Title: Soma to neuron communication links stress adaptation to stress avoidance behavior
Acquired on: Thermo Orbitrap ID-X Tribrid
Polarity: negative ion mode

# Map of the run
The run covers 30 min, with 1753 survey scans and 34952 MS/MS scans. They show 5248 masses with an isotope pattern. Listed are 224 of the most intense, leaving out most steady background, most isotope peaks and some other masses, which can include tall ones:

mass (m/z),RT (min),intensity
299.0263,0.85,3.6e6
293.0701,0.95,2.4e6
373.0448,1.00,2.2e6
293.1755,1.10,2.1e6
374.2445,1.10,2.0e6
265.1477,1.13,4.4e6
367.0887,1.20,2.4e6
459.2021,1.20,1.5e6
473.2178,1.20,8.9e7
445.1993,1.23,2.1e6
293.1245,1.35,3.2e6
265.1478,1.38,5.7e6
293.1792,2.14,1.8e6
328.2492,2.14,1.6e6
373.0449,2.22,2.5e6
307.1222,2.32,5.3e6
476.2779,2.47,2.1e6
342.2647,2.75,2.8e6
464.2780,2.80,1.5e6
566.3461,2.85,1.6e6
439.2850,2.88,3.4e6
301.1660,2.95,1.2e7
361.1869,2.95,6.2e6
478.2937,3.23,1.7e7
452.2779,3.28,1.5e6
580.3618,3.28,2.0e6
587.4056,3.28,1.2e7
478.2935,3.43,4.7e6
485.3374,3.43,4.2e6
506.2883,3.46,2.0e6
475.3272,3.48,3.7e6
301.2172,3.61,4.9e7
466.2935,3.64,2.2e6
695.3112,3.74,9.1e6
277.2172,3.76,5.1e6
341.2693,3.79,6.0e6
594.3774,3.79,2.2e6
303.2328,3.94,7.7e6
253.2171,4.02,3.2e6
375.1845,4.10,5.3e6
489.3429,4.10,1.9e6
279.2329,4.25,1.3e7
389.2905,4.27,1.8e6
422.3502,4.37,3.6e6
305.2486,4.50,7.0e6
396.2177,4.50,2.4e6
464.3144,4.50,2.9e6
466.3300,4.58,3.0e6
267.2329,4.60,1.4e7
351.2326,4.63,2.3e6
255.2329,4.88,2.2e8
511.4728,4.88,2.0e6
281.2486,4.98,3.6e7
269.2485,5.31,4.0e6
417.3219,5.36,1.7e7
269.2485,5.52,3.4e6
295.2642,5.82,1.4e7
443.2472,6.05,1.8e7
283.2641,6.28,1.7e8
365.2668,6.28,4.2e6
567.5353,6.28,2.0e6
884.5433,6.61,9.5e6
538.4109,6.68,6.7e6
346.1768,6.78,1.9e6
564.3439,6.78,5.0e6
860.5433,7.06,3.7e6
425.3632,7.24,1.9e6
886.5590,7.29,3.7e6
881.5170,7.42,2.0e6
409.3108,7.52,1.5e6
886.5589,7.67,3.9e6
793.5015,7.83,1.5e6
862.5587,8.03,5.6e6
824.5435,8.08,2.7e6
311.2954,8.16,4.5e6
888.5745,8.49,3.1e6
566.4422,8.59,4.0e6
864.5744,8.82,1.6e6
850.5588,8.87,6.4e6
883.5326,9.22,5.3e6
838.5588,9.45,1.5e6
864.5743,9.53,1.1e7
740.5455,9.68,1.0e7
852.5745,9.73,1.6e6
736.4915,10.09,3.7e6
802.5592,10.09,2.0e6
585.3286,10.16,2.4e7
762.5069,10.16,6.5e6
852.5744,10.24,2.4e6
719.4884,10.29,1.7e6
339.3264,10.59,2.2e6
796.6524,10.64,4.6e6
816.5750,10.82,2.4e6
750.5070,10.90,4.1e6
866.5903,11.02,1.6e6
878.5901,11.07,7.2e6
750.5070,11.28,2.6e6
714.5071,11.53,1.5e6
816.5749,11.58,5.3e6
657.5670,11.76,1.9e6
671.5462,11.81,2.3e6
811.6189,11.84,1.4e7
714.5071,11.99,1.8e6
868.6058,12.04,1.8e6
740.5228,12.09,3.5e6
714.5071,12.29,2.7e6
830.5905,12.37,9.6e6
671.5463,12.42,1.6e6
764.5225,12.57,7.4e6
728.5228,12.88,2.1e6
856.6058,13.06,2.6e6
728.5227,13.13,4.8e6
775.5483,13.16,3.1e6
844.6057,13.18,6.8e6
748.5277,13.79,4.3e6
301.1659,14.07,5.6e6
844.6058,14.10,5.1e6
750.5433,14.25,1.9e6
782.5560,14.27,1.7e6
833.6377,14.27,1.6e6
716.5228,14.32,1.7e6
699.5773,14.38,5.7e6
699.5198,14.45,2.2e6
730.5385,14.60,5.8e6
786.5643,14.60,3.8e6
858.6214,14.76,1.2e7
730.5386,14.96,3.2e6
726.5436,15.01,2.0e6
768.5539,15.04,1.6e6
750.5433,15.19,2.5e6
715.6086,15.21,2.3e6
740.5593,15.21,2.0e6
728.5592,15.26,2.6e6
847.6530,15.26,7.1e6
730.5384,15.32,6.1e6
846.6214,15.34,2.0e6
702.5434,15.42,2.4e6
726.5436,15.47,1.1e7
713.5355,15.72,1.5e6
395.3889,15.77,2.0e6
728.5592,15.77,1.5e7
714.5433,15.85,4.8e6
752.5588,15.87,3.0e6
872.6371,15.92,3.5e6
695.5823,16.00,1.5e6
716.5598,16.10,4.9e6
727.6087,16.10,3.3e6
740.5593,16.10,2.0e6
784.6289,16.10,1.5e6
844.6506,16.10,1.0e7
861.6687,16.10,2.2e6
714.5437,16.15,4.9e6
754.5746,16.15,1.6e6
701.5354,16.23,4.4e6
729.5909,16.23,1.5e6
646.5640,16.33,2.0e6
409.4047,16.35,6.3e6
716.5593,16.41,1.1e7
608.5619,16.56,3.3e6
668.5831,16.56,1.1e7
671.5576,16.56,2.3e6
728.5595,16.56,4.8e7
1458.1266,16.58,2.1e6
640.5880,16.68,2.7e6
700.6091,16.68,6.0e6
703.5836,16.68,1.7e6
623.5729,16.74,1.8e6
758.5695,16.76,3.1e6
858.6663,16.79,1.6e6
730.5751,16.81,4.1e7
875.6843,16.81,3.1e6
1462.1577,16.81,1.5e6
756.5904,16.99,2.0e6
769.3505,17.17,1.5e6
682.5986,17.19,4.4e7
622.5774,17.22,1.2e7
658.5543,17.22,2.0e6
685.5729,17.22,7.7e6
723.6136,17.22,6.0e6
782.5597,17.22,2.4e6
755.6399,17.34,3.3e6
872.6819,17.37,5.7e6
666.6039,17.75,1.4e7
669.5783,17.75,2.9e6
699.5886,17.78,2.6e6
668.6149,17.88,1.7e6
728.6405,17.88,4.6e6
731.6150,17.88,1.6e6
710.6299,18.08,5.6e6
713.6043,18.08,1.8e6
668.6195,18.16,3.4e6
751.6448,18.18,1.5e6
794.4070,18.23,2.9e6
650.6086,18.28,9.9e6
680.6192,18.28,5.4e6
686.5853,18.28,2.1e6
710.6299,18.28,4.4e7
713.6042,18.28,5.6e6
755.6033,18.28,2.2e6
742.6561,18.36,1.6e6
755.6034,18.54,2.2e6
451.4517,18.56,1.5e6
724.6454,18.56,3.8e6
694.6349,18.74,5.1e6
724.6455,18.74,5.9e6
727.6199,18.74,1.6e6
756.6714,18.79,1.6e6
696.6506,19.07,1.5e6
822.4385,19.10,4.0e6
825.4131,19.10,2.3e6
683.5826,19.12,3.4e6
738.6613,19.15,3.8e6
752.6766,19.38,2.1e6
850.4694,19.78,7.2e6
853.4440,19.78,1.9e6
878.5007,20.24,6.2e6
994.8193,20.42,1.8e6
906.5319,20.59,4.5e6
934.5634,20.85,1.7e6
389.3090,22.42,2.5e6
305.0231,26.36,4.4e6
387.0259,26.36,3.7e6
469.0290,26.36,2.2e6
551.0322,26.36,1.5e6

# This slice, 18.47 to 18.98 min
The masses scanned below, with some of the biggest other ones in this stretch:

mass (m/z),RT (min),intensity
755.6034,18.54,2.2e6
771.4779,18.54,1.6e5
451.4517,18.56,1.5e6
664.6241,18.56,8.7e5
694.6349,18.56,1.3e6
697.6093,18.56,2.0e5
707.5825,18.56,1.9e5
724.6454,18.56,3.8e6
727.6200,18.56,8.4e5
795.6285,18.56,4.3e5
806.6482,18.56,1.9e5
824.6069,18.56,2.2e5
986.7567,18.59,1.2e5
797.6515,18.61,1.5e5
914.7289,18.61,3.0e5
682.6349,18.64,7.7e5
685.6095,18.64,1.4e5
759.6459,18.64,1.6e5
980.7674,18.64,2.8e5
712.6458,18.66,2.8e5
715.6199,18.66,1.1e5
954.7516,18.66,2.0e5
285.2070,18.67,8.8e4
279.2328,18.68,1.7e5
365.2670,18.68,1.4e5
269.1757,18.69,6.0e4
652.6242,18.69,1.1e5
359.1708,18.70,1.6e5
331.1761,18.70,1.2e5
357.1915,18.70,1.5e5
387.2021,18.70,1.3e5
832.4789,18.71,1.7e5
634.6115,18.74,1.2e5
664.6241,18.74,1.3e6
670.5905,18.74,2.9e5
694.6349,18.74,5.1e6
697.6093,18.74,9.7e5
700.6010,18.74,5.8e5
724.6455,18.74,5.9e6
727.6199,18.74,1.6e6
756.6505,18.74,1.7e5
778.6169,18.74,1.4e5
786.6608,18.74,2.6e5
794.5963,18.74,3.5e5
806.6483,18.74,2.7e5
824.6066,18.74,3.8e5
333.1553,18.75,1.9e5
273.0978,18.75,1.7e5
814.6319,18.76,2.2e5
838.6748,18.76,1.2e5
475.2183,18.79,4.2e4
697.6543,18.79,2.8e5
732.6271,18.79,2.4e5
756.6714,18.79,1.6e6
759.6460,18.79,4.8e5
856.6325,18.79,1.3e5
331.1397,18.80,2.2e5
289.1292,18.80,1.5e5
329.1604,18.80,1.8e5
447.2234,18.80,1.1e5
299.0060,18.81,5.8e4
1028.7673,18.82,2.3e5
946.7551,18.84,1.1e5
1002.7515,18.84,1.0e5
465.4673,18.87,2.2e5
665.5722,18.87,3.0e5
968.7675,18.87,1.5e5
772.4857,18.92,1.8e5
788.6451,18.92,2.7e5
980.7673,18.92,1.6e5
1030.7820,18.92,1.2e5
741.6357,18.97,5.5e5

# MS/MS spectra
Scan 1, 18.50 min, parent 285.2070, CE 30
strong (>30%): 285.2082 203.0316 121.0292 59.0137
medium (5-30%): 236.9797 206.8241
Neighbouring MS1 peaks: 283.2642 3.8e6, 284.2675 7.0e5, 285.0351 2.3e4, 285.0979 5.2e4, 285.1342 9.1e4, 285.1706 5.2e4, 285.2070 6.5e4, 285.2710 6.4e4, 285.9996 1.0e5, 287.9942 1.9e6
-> Ion formula C16H29O4-; adduct and structure open. A better scan would help confirm this. The spectrum may be mixed.
Peak assignments: m/z 285.2082 precursor | m/z 121.0292 C7H5O2- | m/z 59.0137 C2H3O2-

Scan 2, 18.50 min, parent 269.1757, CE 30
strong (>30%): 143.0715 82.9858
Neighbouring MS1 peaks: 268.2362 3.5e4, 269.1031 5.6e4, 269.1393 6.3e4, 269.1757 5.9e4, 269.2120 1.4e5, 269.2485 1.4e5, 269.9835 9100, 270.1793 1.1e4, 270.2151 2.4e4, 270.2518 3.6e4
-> Ion formula C15H25O4-; adduct and structure open. A better scan would help confirm this. The spectrum may be mixed.
Peak assignments: m/z 143.0715 C7H11O3-

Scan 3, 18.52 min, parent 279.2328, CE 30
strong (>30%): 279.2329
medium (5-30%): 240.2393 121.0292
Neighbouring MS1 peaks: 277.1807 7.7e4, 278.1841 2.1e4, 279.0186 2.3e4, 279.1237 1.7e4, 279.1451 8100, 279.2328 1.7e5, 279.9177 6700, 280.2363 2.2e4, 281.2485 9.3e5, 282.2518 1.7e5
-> Ion formula C18H31O2-; adduct and structure open. Another ion of the same compound would help confirm this.

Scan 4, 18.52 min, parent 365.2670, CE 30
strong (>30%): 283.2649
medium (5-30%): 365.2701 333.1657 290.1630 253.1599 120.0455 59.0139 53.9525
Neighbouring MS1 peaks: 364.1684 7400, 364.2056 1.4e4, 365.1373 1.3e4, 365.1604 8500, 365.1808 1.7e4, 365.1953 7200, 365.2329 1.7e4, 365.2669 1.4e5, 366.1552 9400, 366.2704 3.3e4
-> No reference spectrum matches. Tentative formulas, best first: C20H36F3O2- 0.13.

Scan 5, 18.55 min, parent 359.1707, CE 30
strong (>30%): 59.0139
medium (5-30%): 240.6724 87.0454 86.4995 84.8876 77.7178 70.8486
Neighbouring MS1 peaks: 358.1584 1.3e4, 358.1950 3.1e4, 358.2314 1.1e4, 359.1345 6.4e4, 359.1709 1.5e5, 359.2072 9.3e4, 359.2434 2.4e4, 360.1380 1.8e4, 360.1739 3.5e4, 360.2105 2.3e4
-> Ion formula C17H27O8-; adduct and structure open. The spectrum may be mixed.
Peak assignments: m/z 87.0454 C4H7O2- | m/z 59.0139 C2H3O2-

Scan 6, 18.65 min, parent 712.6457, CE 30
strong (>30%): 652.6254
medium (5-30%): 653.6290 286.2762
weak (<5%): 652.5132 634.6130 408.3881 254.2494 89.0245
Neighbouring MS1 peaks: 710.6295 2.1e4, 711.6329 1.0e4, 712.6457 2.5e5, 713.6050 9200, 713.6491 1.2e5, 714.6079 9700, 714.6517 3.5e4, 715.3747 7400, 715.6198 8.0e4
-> C43H86NO6-; most likely C41H83NO4 as [M+CH3COO]-. No structure assigned.
Peak assignments: m/z 652.6254 C41H82NO4- (loss of C2H4O2) | m/z 634.6130 C41H80NO3- (loss of C2H6O3)

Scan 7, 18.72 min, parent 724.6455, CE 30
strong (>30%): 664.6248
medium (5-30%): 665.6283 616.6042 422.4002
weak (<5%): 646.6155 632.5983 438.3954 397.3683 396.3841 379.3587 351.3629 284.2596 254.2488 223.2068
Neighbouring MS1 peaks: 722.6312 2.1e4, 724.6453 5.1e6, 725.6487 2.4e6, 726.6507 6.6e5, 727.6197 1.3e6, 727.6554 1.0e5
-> C44H86NO6-; most likely C42H83NO4 as [M+CH3COO]-. No structure assigned.
Peak assignments: m/z 664.6248 C42H82NO4- (loss of C2H4O2) | m/z 616.6042 C41H78NO2- | m/z 422.4002 C27H52NO2- | m/z 351.3629 C24H47O-

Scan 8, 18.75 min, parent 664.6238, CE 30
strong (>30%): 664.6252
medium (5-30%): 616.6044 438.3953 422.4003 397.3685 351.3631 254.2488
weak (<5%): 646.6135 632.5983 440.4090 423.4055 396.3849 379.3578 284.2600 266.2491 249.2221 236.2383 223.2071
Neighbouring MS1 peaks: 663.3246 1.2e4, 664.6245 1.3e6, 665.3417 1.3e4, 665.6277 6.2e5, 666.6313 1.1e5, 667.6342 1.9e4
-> Comes out with scan 7, and together they fit one molecule, C42H83NO4, as [M+CH3COO]- there and [M-H]- here. That would make the ion C42H82NO4-.
Peak assignments: m/z 664.6252 precursor | m/z 646.6135 C42H80NO3- (loss of H2O) | m/z 632.5983 C41H78NO3- (loss of CH4O) | m/z 616.6044 C41H78NO2- (loss of CH4O2) | m/z 438.3953 C27H52NO3- | m/z 422.4003 C27H52NO2- | m/z 397.3685 C25H49O3- | m/z 396.3849 C25H50NO2- | m/z 379.3578 C25H47O2- | m/z 351.3631 C24H47O- | m/z 284.2600 C17H34NO2- | m/z 266.2491 C17H32NO- | m/z 254.2488 C16H32NO- | m/z 249.2221 C17H29O- | m/z 236.2383 C16H30N- | m/z 223.2071 C15H27O-

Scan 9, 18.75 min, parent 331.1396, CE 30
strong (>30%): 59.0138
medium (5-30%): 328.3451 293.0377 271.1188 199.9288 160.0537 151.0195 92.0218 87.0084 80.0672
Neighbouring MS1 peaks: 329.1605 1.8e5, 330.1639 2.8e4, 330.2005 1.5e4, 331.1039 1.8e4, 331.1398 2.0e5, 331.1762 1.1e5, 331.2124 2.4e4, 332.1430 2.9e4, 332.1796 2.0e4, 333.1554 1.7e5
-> Ion formula C15H23O8-; adduct and structure open.
Peak assignments: m/z 271.1188 C13H19O6- (loss of C2H4O2) | m/z 87.0084 C3H3O3- | m/z 59.0138 C2H3O2-

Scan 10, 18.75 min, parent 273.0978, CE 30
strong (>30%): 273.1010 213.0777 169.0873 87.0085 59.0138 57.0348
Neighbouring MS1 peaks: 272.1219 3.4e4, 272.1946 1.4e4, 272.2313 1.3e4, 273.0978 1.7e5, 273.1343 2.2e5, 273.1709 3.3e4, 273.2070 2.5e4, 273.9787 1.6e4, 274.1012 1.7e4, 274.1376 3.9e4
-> Ion formula C12H17O7-; adduct and structure open.
Peak assignments: m/z 273.1010 precursor | m/z 213.0777 C10H13O5- (loss of C2H4O2) | m/z 169.0873 C9H13O3- | m/z 87.0085 C3H3O3- | m/z 59.0138 C2H3O2- | m/z 57.0348 C3H5O-

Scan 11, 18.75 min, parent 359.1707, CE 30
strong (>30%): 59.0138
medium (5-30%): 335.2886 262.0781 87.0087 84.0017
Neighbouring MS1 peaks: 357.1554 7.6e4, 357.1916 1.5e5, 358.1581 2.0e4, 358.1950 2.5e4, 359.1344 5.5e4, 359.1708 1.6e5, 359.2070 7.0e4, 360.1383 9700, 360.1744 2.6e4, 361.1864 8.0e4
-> Ion formula C17H27O8-; adduct and structure open.
Peak assignments: m/z 87.0087 C3H3O3- | m/z 59.0138 C2H3O2-

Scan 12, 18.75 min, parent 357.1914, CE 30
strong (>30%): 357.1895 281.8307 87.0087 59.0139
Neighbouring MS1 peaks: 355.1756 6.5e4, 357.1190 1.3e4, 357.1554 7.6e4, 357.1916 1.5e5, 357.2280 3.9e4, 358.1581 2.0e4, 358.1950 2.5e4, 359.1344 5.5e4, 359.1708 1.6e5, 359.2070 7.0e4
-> Ion formula C18H29O7-; adduct and structure open.
Peak assignments: m/z 357.1895 precursor | m/z 87.0087 C3H3O3- | m/z 59.0139 C2H3O2-

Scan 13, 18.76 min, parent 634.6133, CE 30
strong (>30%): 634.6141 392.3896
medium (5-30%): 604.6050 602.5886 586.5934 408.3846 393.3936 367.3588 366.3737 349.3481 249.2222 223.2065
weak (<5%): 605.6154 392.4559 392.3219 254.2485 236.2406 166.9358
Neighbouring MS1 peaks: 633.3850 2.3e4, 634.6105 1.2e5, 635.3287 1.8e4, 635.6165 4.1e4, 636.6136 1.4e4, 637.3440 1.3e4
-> C41H80NO3-; most likely C41H81NO3 as [M-H]-. No structure assigned.
Peak assignments: m/z 634.6141 precursor | m/z 604.6050 C40H78NO2- (loss of CH2O) | m/z 602.5886 C40H76NO2- (loss of CH4O) | m/z 586.5934 C40H76NO- (loss of CH4O2) | m/z 408.3846 C26H50NO2- | m/z 392.3896 C26H50NO- | m/z 367.3588 C24H47O2- | m/z 366.3737 C24H48NO- | m/z 349.3481 C24H45O- | m/z 249.2222 C17H29O- | m/z 223.2065 C15H27O-

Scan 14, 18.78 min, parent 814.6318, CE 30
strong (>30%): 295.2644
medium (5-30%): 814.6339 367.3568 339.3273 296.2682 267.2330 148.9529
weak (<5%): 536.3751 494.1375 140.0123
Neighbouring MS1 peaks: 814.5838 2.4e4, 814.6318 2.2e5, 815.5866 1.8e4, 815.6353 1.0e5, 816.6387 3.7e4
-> PE 41:1, C46H90NO8P, [M-H]-; phosphatidylethanolamine by its class-specific fragments.
Peak assignments: m/z 814.6339 precursor | m/z 339.3273 C22H43O2- | m/z 295.2644 C19H35O2- | m/z 267.2330 C17H31O2-

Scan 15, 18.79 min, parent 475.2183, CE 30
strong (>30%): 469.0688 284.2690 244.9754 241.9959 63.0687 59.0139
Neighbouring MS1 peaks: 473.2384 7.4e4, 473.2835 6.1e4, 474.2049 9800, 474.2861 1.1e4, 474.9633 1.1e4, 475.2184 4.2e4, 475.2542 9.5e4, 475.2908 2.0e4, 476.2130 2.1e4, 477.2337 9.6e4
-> Ion formula probably C22H35O11-. Another ion of the same compound would help confirm this. Some main peaks are unassigned, so the spectrum may be mixed. The spectrum may be mixed.

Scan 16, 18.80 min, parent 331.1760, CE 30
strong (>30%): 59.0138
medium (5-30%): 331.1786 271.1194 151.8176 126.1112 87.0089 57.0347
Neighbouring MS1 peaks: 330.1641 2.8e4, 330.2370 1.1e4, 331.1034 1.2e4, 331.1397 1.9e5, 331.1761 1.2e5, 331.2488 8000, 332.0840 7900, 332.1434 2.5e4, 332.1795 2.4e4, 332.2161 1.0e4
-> Ion formula C16H27O7-; adduct and structure open.
Peak assignments: m/z 331.1786 precursor | m/z 271.1194 C13H19O6- (loss of C3H8O) | m/z 87.0089 C3H3O3- | m/z 59.0138 C2H3O2- | m/z 57.0347 C3H5O-

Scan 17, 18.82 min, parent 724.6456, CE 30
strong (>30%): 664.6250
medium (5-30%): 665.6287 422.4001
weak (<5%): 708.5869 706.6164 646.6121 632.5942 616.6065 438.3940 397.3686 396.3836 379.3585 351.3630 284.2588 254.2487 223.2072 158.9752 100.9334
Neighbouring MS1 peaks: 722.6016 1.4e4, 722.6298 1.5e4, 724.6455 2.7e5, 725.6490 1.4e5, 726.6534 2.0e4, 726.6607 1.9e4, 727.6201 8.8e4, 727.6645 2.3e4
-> C44H86NO6-; most likely C42H83NO4 as [M+CH3COO]-. No structure assigned. Likely class: Sphingolipids.
Peak assignments: m/z 664.6250 C42H82NO4- (loss of C2H4O2) | m/z 422.4001 C27H52NO2- | m/z 351.3630 C24H47O-

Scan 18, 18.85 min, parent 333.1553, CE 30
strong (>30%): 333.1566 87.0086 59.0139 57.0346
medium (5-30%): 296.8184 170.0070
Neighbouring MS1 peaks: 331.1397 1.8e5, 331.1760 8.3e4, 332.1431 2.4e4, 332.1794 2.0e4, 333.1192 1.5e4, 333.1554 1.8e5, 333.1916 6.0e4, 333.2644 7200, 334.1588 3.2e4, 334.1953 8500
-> Ion formula C15H25O8-; adduct and structure open.
Peak assignments: m/z 333.1566 precursor | m/z 87.0086 C3H3O3- | m/z 59.0139 C2H3O2- | m/z 57.0346 C3H5O-

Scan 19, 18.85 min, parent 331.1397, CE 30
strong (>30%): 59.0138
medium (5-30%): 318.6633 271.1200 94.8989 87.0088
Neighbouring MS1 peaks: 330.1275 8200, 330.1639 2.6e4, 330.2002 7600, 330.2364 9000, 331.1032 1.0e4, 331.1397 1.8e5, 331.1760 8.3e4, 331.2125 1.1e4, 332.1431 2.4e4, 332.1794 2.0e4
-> Ion formula C15H23O8-; adduct and structure open.
Peak assignments: m/z 87.0088 C3H3O3- | m/z 59.0138 C2H3O2-

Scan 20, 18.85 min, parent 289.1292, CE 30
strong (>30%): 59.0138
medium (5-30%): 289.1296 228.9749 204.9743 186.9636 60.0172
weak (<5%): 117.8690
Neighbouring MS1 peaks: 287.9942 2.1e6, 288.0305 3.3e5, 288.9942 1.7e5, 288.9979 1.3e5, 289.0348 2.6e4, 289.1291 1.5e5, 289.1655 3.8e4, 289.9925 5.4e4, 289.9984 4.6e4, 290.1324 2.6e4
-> Ion formula probably C13H21O7-. A better scan would help confirm this. The spectrum may be mixed.
Peak assignments: m/z 289.1296 precursor | m/z 59.0138 C2H3O2-

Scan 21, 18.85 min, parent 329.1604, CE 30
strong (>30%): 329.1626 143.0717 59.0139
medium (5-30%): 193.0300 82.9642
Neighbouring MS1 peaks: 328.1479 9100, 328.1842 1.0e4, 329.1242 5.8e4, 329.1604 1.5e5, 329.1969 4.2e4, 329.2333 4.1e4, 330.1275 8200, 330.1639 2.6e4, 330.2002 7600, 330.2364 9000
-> Ion formula probably C16H25O7-. The spectrum may be mixed.
Peak assignments: m/z 329.1626 precursor | m/z 143.0717 C7H11O3- | m/z 59.0139 C2H3O2-

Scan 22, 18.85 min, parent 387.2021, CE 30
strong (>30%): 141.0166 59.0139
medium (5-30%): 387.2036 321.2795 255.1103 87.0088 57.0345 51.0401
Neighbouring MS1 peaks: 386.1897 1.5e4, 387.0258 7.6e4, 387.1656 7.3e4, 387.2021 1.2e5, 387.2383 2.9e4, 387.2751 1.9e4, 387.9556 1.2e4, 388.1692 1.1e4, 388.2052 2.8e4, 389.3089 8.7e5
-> Ion formula probably C19H31O8-. A better scan would help confirm this. The spectrum may be mixed.

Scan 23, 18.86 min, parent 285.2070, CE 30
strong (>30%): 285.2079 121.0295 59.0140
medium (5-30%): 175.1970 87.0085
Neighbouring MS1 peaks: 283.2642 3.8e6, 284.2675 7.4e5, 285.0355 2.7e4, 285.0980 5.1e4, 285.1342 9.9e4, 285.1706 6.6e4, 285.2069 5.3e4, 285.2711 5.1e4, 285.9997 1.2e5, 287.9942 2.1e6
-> Ion formula C16H29O4-; adduct and structure open.
Peak assignments: m/z 285.2079 precursor | m/z 121.0295 C7H5O2- | m/z 87.0085 C3H3O3- | m/z 59.0140 C2H3O2-

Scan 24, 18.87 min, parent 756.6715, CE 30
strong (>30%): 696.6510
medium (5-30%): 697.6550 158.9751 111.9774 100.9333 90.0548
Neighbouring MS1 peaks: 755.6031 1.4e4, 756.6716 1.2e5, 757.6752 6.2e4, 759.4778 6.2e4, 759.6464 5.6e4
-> Lipid Cer 43:0;O4 (C43H87NO5, [M+CH3COO]-); chains and positions are not fixed.
Peak assignments: m/z 696.6510 C43H86NO5- (loss of C2H4O2)

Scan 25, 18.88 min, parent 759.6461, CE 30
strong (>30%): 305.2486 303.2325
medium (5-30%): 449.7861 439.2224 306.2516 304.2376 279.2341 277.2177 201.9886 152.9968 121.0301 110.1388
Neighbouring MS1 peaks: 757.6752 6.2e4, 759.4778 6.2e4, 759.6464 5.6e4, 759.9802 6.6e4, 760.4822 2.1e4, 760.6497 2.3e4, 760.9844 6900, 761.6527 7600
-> Comes out with scan 24, and together they fit one molecule, C43H87NO5, as [M+CH3COO]- there and [M+NO3]- here. Going by this scan only: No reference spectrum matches. Tentative formulas, best first: C43H87N2O8- 0.51. Top candidate: [M+CH3COO]- of C41H84N2O6. Under C43H87N2O8-: fragment formulas: 305.2486 C20H33O2-, 303.2325 C20H31O2-, 277.2177 C18H29O2-, 121.0301 C7H5O2-. The spectrum may be mixed.

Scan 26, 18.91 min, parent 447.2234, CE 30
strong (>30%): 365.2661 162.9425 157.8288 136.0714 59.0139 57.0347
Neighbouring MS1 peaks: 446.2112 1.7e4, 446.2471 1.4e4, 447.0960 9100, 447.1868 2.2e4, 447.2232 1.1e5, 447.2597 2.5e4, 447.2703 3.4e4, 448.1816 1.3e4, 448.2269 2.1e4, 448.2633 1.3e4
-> Ion formula probably C21H35O10-. A better scan would help confirm this. Some main peaks are unassigned, so the spectrum may be mixed.

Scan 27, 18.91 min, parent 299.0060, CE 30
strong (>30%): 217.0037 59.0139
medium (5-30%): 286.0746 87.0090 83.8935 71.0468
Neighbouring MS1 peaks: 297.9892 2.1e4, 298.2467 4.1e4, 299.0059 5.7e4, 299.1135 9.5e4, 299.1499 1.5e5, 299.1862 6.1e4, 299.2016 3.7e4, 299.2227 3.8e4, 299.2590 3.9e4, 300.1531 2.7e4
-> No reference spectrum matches. No confident formula. The spectrum may be mixed.

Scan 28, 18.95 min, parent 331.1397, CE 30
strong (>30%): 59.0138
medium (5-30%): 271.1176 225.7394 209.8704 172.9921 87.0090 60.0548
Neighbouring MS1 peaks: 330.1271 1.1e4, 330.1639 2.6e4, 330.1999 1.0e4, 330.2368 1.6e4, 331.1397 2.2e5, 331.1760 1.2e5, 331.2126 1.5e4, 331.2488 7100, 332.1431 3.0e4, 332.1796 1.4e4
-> Ion formula C15H23O8-; adduct and structure open.
Peak assignments: m/z 87.0090 C3H3O3- | m/z 59.0138 C2H3O2-

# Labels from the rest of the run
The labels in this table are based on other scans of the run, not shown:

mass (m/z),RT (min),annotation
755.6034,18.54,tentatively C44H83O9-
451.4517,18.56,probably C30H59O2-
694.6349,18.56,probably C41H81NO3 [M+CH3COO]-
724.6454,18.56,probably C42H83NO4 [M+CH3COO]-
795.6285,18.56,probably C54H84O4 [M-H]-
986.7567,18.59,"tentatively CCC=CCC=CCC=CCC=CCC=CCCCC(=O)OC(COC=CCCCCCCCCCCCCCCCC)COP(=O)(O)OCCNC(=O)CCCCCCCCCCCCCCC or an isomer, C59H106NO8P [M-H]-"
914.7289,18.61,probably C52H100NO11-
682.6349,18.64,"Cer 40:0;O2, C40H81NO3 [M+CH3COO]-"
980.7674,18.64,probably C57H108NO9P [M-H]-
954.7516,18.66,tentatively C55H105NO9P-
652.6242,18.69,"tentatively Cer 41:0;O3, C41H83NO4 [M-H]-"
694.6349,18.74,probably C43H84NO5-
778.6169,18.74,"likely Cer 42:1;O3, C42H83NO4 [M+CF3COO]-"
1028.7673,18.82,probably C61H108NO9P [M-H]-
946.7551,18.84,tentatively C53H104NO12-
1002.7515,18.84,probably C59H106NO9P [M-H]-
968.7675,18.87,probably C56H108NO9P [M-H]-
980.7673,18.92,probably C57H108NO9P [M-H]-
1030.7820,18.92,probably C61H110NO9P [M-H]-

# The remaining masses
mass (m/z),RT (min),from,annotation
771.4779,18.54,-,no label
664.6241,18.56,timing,probably [M-H]- of the molecule that gives 724.6454 (C42H83NO4)
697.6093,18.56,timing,probably [M+NO3]- of the molecule that gives 694.6349 (C41H81NO3)
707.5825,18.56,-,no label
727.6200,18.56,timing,probably [M+NO3]- of the molecule that gives 724.6454 (C42H83NO4)
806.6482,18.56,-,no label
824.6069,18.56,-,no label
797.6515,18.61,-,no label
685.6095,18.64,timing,probably [M+NO3]- of the molecule that gives 682.6349 (Cer 40:0;O2)
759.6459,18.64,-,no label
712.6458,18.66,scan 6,probably C41H83NO4 [M+CH3COO]-
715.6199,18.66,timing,probably [M+NO3]- of the molecule that gives 652.6242 (tentatively Cer 41:0;O3)
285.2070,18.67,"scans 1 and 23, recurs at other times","probably C16H29O4- (the spectrum may be mixed) (perhaps background, or a peak's tail)"
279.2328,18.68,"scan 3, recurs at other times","probably C18H31O2- (perhaps background, or a peak's tail)"
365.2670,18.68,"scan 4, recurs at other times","no label (perhaps background, or a peak's tail)"
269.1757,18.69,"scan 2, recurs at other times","probably C15H25O4- (the spectrum may be mixed) (perhaps background, or a peak's tail)"
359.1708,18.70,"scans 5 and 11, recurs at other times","C17H27O8- (the spectrum may be mixed) (perhaps background, or a peak's tail)"
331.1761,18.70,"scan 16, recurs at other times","C16H27O7- (perhaps background, or a peak's tail)"
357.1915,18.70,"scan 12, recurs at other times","C18H29O7- (perhaps background, or a peak's tail)"
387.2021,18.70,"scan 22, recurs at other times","tentatively C19H31O8- (the spectrum may be mixed) (perhaps background, or a peak's tail)"
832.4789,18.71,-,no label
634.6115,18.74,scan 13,probably C41H81NO3 [M-H]-
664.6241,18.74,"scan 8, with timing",probably [M-H]- of the molecule that gives 778.6169 (likely Cer 42:1;O3)
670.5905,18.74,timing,probably [M+Cl]- of the molecule that gives 634.6115 (C41H81NO3)
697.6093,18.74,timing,probably [M+NO3]- of the molecule that gives 634.6115 (C41H81NO3)
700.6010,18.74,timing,probably [M+Cl]- of the molecule that gives 778.6169 (likely Cer 42:1;O3)
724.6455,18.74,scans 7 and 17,probably C42H83NO4 [M+CH3COO]-
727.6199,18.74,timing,probably [M+NO3]- of the molecule that gives 778.6169 (likely Cer 42:1;O3)
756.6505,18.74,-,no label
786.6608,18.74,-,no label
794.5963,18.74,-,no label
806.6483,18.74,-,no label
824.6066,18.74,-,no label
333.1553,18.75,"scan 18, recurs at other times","C15H25O8- (perhaps background, or a peak's tail)"
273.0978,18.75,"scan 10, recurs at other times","C12H17O7- (perhaps background, or a peak's tail)"
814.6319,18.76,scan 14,"PE 41:1, C46H90NO8P [M-H]-"
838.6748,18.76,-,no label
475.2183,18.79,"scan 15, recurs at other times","tentatively C22H35O11- (the spectrum may be mixed) (perhaps background, or a peak's tail)"
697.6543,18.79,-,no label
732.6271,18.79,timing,probably [M+Cl]- of the molecule that gives 756.6714 (Cer 43:0;O4)
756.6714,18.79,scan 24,"Cer 43:0;O4, C43H87NO5 [M+CH3COO]-"
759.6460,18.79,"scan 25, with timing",probably [M+NO3]- of the molecule that gives 756.6714 (Cer 43:0;O4)
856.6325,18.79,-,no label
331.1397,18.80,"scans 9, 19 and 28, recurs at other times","C15H23O8- (perhaps background, or a peak's tail)"
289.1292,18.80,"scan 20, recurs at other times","tentatively C13H21O7- (the spectrum may be mixed) (perhaps background, or a peak's tail)"
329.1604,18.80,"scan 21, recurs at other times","tentatively C16H25O7- (the spectrum may be mixed) (perhaps background, or a peak's tail)"
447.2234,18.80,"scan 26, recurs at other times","tentatively C21H35O10- (the spectrum may be mixed) (perhaps background, or a peak's tail)"
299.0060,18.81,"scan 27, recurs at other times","no label (perhaps background, or a peak's tail)"
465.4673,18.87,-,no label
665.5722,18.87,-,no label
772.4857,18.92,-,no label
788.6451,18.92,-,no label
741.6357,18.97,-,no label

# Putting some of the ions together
- At 18.56 min, 3 masses probably come from one molecule, C42H83NO4: 724.6454 [M+CH3COO]-, 664.6241 [M-H]- and 727.6200 [M+NO3]-.
- At 18.56 min, 2 masses probably come from one molecule, C41H81NO3: 694.6349 [M+CH3COO]- and 697.6093 [M+NO3]-.
- At 18.64 min, 2 masses probably come from one molecule, Cer 40:0;O2 (C40H81NO3): 682.6349 [M+CH3COO]- and 685.6095 [M+NO3]-.
- At 18.69 min, 2 masses probably come from one molecule, tentatively Cer 41:0;O3 (C41H83NO4): 652.6242 [M-H]- and 715.6199 [M+NO3]-.
- At 18.74 min, 4 masses probably come from one molecule, likely Cer 42:1;O3 (C42H83NO4): 778.6169 [M+CF3COO]-, 664.6241 [M-H]-, 700.6010 [M+Cl]- and 727.6199 [M+NO3]-.
- At 18.74 min, 3 masses probably come from one molecule, C41H81NO3: 634.6115 [M-H]-, 670.5905 [M+Cl]- and 697.6093 [M+NO3]-.
- At 18.79 min, 3 masses probably come from one molecule, Cer 43:0;O4 (C43H87NO5): 756.6714 [M+CH3COO]-, 732.6271 [M+Cl]- and 759.6460 [M+NO3]-.